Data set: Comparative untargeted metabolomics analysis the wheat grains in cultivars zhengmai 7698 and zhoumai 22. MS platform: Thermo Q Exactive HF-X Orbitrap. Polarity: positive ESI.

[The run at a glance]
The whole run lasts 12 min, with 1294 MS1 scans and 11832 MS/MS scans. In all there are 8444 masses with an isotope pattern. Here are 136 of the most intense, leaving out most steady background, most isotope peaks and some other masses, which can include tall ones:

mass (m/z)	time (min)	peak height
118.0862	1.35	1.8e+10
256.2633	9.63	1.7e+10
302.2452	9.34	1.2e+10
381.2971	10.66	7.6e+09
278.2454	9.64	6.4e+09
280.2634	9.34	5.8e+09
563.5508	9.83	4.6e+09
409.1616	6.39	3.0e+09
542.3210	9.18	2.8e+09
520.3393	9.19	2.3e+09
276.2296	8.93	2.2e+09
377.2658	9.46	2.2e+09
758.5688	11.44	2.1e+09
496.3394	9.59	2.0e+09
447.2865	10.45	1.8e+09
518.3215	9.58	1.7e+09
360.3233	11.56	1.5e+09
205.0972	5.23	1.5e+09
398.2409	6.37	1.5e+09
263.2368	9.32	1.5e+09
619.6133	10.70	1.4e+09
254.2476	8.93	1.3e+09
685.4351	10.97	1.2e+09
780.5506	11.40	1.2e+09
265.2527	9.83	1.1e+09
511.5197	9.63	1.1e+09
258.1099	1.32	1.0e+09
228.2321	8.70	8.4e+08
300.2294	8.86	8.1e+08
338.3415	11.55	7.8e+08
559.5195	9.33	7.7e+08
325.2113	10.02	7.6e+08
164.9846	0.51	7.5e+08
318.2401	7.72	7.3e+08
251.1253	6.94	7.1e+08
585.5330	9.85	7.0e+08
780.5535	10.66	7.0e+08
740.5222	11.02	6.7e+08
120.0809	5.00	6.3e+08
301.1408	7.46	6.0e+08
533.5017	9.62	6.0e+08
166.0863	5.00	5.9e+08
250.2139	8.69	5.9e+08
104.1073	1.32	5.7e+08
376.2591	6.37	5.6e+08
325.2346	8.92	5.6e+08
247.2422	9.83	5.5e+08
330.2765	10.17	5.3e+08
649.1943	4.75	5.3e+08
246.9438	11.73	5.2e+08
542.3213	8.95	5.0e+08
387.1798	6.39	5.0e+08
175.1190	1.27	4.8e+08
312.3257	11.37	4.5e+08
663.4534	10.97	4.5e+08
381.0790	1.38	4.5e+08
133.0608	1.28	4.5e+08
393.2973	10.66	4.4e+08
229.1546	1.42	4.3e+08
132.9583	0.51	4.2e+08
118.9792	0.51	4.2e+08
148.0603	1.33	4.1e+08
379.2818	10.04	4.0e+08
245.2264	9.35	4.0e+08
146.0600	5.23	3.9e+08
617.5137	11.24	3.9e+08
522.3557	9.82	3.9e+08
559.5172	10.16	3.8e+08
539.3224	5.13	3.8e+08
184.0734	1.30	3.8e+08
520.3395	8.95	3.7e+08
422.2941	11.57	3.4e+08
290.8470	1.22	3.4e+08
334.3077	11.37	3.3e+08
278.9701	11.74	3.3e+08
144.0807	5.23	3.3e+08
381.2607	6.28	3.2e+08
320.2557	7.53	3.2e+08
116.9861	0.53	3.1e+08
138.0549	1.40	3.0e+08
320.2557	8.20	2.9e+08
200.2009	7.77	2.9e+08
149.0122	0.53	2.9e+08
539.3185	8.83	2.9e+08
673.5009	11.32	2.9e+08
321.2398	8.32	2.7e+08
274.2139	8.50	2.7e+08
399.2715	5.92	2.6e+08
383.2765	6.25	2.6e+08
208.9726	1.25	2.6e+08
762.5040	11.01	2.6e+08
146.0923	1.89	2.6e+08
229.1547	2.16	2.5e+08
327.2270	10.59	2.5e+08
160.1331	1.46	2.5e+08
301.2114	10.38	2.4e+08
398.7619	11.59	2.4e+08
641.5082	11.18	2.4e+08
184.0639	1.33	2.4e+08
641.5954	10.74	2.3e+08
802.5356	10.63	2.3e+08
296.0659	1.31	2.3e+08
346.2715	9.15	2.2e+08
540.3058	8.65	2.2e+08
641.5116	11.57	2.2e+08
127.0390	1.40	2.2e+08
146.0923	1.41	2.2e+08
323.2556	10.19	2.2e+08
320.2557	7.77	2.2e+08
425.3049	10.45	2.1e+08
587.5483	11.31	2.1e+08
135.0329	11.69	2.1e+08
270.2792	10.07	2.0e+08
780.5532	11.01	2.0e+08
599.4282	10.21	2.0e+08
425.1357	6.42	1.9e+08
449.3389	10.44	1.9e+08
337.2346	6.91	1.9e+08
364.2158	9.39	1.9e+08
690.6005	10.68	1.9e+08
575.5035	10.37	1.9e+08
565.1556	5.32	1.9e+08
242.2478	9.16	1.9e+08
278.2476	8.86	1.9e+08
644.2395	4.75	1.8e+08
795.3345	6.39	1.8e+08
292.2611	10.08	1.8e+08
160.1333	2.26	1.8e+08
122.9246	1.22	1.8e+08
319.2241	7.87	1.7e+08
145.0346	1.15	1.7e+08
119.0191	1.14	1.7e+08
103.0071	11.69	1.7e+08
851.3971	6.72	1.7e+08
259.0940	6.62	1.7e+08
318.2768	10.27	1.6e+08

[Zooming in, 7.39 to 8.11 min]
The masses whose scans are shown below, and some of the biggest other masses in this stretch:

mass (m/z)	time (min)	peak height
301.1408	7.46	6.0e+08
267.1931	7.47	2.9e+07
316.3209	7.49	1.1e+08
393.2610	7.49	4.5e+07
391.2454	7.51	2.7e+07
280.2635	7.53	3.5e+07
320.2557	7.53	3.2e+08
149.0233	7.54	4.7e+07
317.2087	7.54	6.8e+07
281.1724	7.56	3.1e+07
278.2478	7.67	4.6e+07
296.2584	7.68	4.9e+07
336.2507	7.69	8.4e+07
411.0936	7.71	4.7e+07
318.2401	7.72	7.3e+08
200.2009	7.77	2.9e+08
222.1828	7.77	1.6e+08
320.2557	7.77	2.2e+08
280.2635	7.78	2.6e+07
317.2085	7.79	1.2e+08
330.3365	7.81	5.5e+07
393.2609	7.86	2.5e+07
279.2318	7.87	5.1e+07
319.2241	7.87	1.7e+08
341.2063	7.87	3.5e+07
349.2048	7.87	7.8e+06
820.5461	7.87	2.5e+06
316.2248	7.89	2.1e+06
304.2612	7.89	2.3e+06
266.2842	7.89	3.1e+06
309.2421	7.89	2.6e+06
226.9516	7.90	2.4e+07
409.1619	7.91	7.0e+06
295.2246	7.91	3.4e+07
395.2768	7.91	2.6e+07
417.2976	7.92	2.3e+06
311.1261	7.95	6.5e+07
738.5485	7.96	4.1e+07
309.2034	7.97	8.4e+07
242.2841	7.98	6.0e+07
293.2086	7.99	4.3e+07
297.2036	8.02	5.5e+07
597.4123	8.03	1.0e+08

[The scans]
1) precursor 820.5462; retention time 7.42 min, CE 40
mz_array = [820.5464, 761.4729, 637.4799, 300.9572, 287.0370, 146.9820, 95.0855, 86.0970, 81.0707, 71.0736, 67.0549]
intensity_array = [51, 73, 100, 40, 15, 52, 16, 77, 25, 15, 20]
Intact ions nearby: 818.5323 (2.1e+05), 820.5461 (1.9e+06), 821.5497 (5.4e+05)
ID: Ion formula probably C44H80NNaO9P+. (p = 0.66).
Annotated peaks: m/z 820.5464 precursor; m/z 761.4729 C41H71NaO9P+ loss of C3H9N; m/z 146.9820 C2H5NaO4P+; m/z 95.0855 C7H11+; m/z 86.0970 C5H12N+; m/z 81.0707 C6H9+; m/z 67.0549 C5H7+

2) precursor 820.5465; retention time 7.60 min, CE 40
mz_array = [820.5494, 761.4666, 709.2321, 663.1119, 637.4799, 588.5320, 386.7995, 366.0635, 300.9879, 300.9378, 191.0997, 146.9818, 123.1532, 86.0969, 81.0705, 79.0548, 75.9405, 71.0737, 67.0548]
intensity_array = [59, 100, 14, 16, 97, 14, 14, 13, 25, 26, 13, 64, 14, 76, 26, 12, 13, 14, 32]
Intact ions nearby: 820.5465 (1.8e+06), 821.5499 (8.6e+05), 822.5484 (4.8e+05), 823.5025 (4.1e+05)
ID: Ion formula probably C44H80NNaO9P+. (p = 0.66).
Annotated peaks: m/z 820.5494 precursor; m/z 588.5320 C36H71NNaO3+; m/z 146.9818 C2H5NaO4P+; m/z 86.0969 C5H12N+; m/z 81.0705 C6H9+; m/z 79.0548 C6H7+; m/z 67.0548 C5H7+

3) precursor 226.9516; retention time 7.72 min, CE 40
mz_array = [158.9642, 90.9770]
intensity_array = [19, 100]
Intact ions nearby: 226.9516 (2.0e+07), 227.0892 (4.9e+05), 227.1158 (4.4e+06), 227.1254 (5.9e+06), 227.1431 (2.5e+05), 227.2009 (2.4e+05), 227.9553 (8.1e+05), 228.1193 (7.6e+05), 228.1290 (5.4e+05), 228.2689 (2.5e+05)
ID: Likely salt cluster ion. A better scan would help confirm this. (p = 0.95)

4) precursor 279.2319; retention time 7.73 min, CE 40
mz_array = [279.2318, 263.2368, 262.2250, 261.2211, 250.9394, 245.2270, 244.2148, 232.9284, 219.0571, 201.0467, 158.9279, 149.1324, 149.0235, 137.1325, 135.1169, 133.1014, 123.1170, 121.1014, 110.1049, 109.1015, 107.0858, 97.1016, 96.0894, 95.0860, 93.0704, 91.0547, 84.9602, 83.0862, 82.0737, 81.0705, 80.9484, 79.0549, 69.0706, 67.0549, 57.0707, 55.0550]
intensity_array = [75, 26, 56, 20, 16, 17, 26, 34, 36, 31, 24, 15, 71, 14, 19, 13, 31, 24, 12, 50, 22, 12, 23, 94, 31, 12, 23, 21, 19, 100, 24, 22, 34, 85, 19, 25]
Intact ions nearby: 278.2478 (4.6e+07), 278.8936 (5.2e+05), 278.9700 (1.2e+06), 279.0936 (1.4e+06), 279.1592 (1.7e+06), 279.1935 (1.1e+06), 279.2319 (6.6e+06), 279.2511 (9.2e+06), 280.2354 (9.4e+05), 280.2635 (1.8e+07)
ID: The ion is C18H31O2+. (p = 1.00). Likely class: Fatty Acyls. May be an in-source fragment.
Annotated peaks: m/z 279.2318 precursor; m/z 261.2211 C18H29O+ loss of H2O; m/z 149.1324 C11H17+; m/z 137.1325 C10H17+; m/z 135.1169 C10H15+; m/z 133.1014 C10H13+; m/z 123.1170 C9H15+; m/z 121.1014 C9H13+; m/z 109.1015 C8H13+; m/z 107.0858 C8H11+; m/z 97.1016 C7H13+; m/z 95.0860 C7H11+; m/z 93.0704 C7H9+; m/z 91.0547 C7H7+; m/z 83.0862 C6H11+; m/z 81.0705 C6H9+; m/z 79.0549 C6H7+; m/z 69.0706 C5H9+; m/z 67.0549 C5H7+; m/z 57.0707 C4H9+; m/z 55.0550 C4H7+

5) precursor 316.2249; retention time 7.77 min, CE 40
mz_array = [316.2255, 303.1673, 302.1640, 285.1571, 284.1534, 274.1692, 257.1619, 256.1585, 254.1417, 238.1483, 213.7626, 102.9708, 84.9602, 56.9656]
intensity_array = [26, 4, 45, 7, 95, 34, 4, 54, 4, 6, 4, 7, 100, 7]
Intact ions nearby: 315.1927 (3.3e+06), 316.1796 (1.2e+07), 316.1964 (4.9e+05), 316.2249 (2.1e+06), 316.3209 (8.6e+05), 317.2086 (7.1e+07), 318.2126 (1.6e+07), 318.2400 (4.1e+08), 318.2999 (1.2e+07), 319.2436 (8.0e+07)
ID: The ion is C18H31NNaO2+. This ion alone may not settle the call. Much of the strong signal is not assigned to this ion. The spectrum may be mixed.

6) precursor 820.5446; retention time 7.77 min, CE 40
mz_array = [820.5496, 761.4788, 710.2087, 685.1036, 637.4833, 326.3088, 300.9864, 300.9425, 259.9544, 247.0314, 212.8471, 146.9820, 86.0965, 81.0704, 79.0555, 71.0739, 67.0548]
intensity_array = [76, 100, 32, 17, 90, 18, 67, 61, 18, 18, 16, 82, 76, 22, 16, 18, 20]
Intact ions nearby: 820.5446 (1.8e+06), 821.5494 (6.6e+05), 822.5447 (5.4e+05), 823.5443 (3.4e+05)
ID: Ion formula probably C44H80NNaO9P+. (p = 0.66).
Annotated peaks: m/z 820.5496 precursor; m/z 146.9820 C2H5NaO4P+; m/z 86.0965 C5H12N+; m/z 81.0704 C6H9+; m/z 67.0548 C5H7+

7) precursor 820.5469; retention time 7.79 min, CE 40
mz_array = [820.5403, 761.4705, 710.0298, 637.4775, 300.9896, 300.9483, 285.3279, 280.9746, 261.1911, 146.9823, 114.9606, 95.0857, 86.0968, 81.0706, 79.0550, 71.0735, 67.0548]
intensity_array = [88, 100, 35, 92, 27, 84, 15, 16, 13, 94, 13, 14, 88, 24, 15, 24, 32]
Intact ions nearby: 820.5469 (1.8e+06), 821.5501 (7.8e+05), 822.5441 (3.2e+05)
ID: By mass alone: 95.0857 C7H11+, 86.0968 C5H12N+, 81.0706 C6H9+, 79.0550 C6H7+, 67.0548 C5H7+. Often a marker: 86.0968 (leucine or isoleucine immonium); isomers are possible.

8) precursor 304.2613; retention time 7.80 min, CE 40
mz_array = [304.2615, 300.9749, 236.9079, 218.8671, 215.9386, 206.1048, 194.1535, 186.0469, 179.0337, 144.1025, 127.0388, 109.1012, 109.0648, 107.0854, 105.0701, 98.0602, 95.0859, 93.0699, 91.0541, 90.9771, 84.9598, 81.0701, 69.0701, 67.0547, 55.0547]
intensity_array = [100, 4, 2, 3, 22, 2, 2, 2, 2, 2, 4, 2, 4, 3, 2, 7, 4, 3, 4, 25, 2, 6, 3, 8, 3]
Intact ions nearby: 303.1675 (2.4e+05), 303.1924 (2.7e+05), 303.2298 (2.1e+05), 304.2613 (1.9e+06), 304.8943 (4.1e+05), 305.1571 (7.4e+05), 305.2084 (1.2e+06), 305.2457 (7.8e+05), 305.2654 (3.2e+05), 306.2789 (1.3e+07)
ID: By mass alone: 144.1025 C7H14NO2+, 109.1012 C8H13+, 98.0602 C5H8NO+, 95.0859 C7H11+, 93.0699 C7H9+, 91.0541 C7H7+, 81.0701 C6H9+, 69.0701 C5H9+, 67.0547 C5H7+, 55.0547 C4H7+. Often a marker: 91.0541 (benzyl or tropylium); isomers are possible.

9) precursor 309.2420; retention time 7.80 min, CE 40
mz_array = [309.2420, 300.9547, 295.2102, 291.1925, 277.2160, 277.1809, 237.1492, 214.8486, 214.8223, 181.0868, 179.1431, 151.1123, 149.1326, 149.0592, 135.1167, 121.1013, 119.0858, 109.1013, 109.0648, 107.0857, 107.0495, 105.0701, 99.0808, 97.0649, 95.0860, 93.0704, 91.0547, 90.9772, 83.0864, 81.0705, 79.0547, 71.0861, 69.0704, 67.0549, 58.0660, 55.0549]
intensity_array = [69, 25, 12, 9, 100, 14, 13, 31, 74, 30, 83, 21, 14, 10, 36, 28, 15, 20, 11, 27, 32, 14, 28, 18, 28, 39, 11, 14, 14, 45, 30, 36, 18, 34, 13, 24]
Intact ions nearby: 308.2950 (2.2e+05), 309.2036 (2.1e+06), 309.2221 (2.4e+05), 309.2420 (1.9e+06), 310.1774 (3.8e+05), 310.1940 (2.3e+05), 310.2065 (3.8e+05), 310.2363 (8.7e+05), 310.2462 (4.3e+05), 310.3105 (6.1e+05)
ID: Ion formula probably C19H33O3+. (p = 0.88) The spectrum may be mixed.
Annotated peaks: m/z 309.2420 precursor; m/z 277.2160 C18H29O2+ loss of CH4O; m/z 237.1492 C14H21O3+ loss of C5H12; m/z 181.0868 C10H13O3+; m/z 179.1431 C12H19O+; m/z 151.1123 C10H15O+; m/z 149.1326 C11H17+; m/z 149.0592 C9H9O2+; m/z 135.1167 C10H15+; m/z 121.1013 C9H13+; m/z 119.0858 C9H11+; m/z 109.1013 C8H13+; m/z 109.0648 C7H9O+; m/z 107.0857 C8H11+; m/z 107.0495 C7H7O+; m/z 105.0701 C8H9+; m/z 99.0808 C6H11O+; m/z 97.0649 C6H9O+; m/z 95.0860 C7H11+; m/z 93.0704 C7H9+; m/z 91.0547 C7H7+; m/z 83.0864 C6H11+; m/z 81.0705 C6H9+; m/z 79.0547 C6H7+; m/z 71.0861 C5H11+; m/z 69.0704 C5H9+; m/z 67.0549 C5H7+; m/z 55.0549 C4H7+

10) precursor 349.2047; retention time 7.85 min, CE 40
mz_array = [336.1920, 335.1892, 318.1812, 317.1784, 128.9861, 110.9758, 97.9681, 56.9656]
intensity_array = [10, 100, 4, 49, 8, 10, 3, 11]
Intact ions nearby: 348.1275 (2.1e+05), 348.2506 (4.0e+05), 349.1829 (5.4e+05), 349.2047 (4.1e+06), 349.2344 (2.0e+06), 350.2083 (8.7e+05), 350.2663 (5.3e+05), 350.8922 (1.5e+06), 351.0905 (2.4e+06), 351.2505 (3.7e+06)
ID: Losses from the precursor: CH4O to 317.1784. Candidate ion formulas, none certain: C17H33O5S+ 0.13.

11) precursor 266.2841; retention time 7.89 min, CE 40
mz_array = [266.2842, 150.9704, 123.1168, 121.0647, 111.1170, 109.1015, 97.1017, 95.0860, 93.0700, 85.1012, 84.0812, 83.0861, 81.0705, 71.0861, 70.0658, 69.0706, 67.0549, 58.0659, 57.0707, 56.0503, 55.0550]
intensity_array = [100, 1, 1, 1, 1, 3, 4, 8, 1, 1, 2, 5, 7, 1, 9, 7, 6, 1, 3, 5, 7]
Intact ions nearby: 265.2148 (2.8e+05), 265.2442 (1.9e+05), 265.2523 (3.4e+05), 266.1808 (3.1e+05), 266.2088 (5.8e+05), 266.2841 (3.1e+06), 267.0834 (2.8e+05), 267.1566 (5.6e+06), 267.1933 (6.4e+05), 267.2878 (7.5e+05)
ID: The ion is C18H36N+. (p = 1.00).
Annotated peaks: m/z 266.2842 precursor; m/z 123.1168 C9H15+; m/z 111.1170 C8H15+; m/z 109.1015 C8H13+; m/z 97.1017 C7H13+; m/z 95.0860 C7H11+; m/z 93.0700 C7H9+; m/z 85.1012 C6H13+; m/z 84.0812 C5H10N+; m/z 83.0861 C6H11+; m/z 81.0705 C6H9+; m/z 71.0861 C5H11+; m/z 70.0658 C4H8N+; m/z 69.0706 C5H9+; m/z 67.0549 C5H7+; m/z 58.0659 C3H8N+; m/z 57.0707 C4H9+; m/z 56.0503 C3H6N+; m/z 55.0550 C4H7+

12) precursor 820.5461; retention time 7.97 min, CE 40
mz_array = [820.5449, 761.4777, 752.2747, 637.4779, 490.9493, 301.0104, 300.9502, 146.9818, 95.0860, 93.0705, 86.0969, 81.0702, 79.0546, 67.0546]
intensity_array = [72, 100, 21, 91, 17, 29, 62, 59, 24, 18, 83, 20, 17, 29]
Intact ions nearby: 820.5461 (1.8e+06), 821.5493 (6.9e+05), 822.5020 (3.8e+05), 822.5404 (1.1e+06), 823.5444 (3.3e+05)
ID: Ion formula probably C44H80NNaO9P+. (p = 0.66).
Annotated peaks: m/z 820.5449 precursor; m/z 761.4777 C41H71NaO9P+ loss of C3H9N; m/z 637.4779 C41H66O3P+; m/z 146.9818 C2H5NaO4P+; m/z 95.0860 C7H11+; m/z 93.0705 C7H9+; m/z 86.0969 C5H12N+; m/z 81.0702 C6H9+; m/z 79.0546 C6H7+; m/z 67.0546 C5H7+

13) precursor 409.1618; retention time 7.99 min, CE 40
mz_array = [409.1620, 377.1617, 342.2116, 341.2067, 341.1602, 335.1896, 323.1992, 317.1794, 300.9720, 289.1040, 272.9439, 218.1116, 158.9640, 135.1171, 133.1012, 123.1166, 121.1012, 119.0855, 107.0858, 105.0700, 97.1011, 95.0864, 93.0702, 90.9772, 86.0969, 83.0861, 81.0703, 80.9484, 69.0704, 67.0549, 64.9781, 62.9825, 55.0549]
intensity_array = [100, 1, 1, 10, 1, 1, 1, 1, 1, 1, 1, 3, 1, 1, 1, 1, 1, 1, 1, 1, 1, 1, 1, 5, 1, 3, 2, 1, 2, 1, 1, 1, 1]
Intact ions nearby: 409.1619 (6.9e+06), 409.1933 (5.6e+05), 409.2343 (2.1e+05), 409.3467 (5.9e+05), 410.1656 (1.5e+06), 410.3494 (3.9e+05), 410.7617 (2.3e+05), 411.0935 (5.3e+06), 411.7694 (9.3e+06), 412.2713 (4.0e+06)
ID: By mass alone: 135.1171 C10H15+, 133.1012 C10H13+, 123.1166 C9H15+, 121.1012 C9H13+, 119.0855 C9H11+, 107.0858 C8H11+, 105.0700 C8H9+, 97.1011 C7H13+, 95.0864 C7H11+, 93.0702 C7H9+, 86.0969 C5H12N+, 83.0861 C6H11+, 81.0703 C6H9+, 69.0704 C5H9+, 67.0549 C5H7+, 55.0549 C4H7+.

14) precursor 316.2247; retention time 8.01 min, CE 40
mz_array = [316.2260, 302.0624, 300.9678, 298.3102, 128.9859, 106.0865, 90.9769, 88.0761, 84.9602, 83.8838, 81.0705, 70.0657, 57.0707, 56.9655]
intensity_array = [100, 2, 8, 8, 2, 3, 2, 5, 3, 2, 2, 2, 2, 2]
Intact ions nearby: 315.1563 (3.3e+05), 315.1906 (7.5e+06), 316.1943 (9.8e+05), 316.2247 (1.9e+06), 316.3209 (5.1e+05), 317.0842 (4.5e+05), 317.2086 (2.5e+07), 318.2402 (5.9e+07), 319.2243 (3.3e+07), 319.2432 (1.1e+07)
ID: The ion is C18H31NNaO2+. This ion alone may not settle the call.

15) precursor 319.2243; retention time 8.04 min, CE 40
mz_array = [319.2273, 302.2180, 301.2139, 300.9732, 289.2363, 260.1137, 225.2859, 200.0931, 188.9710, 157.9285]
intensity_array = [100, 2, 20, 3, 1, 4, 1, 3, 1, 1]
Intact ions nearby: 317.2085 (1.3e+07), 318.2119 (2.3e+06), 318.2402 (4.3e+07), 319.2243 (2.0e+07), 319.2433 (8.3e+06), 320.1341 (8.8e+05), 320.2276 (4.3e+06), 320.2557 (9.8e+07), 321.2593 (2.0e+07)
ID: Losses from the precursor: H2O to 301.2139.

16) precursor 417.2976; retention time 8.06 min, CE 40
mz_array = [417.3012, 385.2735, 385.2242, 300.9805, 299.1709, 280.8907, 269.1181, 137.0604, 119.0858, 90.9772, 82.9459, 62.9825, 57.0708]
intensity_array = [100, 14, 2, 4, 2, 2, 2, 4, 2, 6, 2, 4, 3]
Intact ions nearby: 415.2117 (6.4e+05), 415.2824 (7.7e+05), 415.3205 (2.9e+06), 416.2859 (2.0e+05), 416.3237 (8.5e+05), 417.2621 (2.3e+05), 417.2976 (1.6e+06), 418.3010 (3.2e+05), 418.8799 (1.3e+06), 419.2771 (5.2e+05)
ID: Losses from the precursor: CH4O to 385.2735. By mass alone: 137.0604 C8H9O2+, 119.0858 C9H11+.

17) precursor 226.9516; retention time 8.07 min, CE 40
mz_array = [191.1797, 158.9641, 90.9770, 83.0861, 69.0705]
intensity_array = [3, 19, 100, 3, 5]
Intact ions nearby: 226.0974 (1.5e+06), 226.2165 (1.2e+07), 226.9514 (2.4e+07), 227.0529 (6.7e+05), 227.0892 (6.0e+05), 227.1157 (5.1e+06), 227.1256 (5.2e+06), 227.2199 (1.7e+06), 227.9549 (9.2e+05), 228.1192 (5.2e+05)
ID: Likely salt cluster ion. (p = 0.97) The spectrum may be mixed.

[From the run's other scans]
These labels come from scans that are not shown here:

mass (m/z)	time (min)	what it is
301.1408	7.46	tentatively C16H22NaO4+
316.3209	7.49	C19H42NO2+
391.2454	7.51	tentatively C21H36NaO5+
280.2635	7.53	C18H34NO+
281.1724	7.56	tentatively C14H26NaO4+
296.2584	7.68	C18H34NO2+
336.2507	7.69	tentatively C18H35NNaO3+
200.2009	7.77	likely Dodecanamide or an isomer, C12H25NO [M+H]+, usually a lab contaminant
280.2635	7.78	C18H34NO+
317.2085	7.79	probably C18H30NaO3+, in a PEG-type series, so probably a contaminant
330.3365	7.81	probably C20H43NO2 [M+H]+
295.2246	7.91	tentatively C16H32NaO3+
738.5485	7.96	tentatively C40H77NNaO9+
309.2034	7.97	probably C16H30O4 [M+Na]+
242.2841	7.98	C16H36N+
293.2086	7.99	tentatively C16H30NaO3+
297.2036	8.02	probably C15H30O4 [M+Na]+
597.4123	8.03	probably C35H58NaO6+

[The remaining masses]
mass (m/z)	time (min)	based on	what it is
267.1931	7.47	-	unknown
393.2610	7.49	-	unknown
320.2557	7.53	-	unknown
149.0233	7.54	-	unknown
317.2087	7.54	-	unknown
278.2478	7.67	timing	probably [M+H-H2O]+ of the molecule that gives 296.2584 (C18H33NO2)
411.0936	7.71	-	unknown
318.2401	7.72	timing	probably [M+Na]+ of the molecule that gives 296.2584 (C18H33NO2)
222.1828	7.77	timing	probably [M+Na]+ of the molecule that gives 200.2009 (likely Dodecanamide or an isomer), usually a lab contaminant
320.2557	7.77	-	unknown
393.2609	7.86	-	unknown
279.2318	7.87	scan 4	C18H31O2+
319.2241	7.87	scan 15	unknown
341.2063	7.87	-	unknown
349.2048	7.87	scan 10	unknown
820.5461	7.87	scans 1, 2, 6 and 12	tentatively C44H80NNaO9P+
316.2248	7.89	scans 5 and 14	probably C18H31NNaO2+ (the spectrum may be mixed)
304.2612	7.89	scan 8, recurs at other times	unknown (perhaps background, or a peak's tail)
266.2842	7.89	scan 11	C18H36N+
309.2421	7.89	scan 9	tentatively C19H33O3+ (the spectrum may be mixed)
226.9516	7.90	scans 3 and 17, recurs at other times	probably a salt cluster ion (perhaps background, or a peak's tail)
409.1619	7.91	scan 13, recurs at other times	unknown (perhaps background, or a peak's tail)
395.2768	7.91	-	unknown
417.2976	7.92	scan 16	unknown
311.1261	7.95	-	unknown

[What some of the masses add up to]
- At 7.68 min, 3 masses probably come from one molecule, C18H33NO2: 296.2584 [M+H]+, 318.2401 [M+Na]+ and 278.2478 [M+H-H2O]+.
- At 7.77 min, 2 masses probably come from one molecule, likely Dodecanamide or an isomer (C12H25NO), usually a lab contaminant: 200.2009 [M+H]+ and 222.1828 [M+Na]+.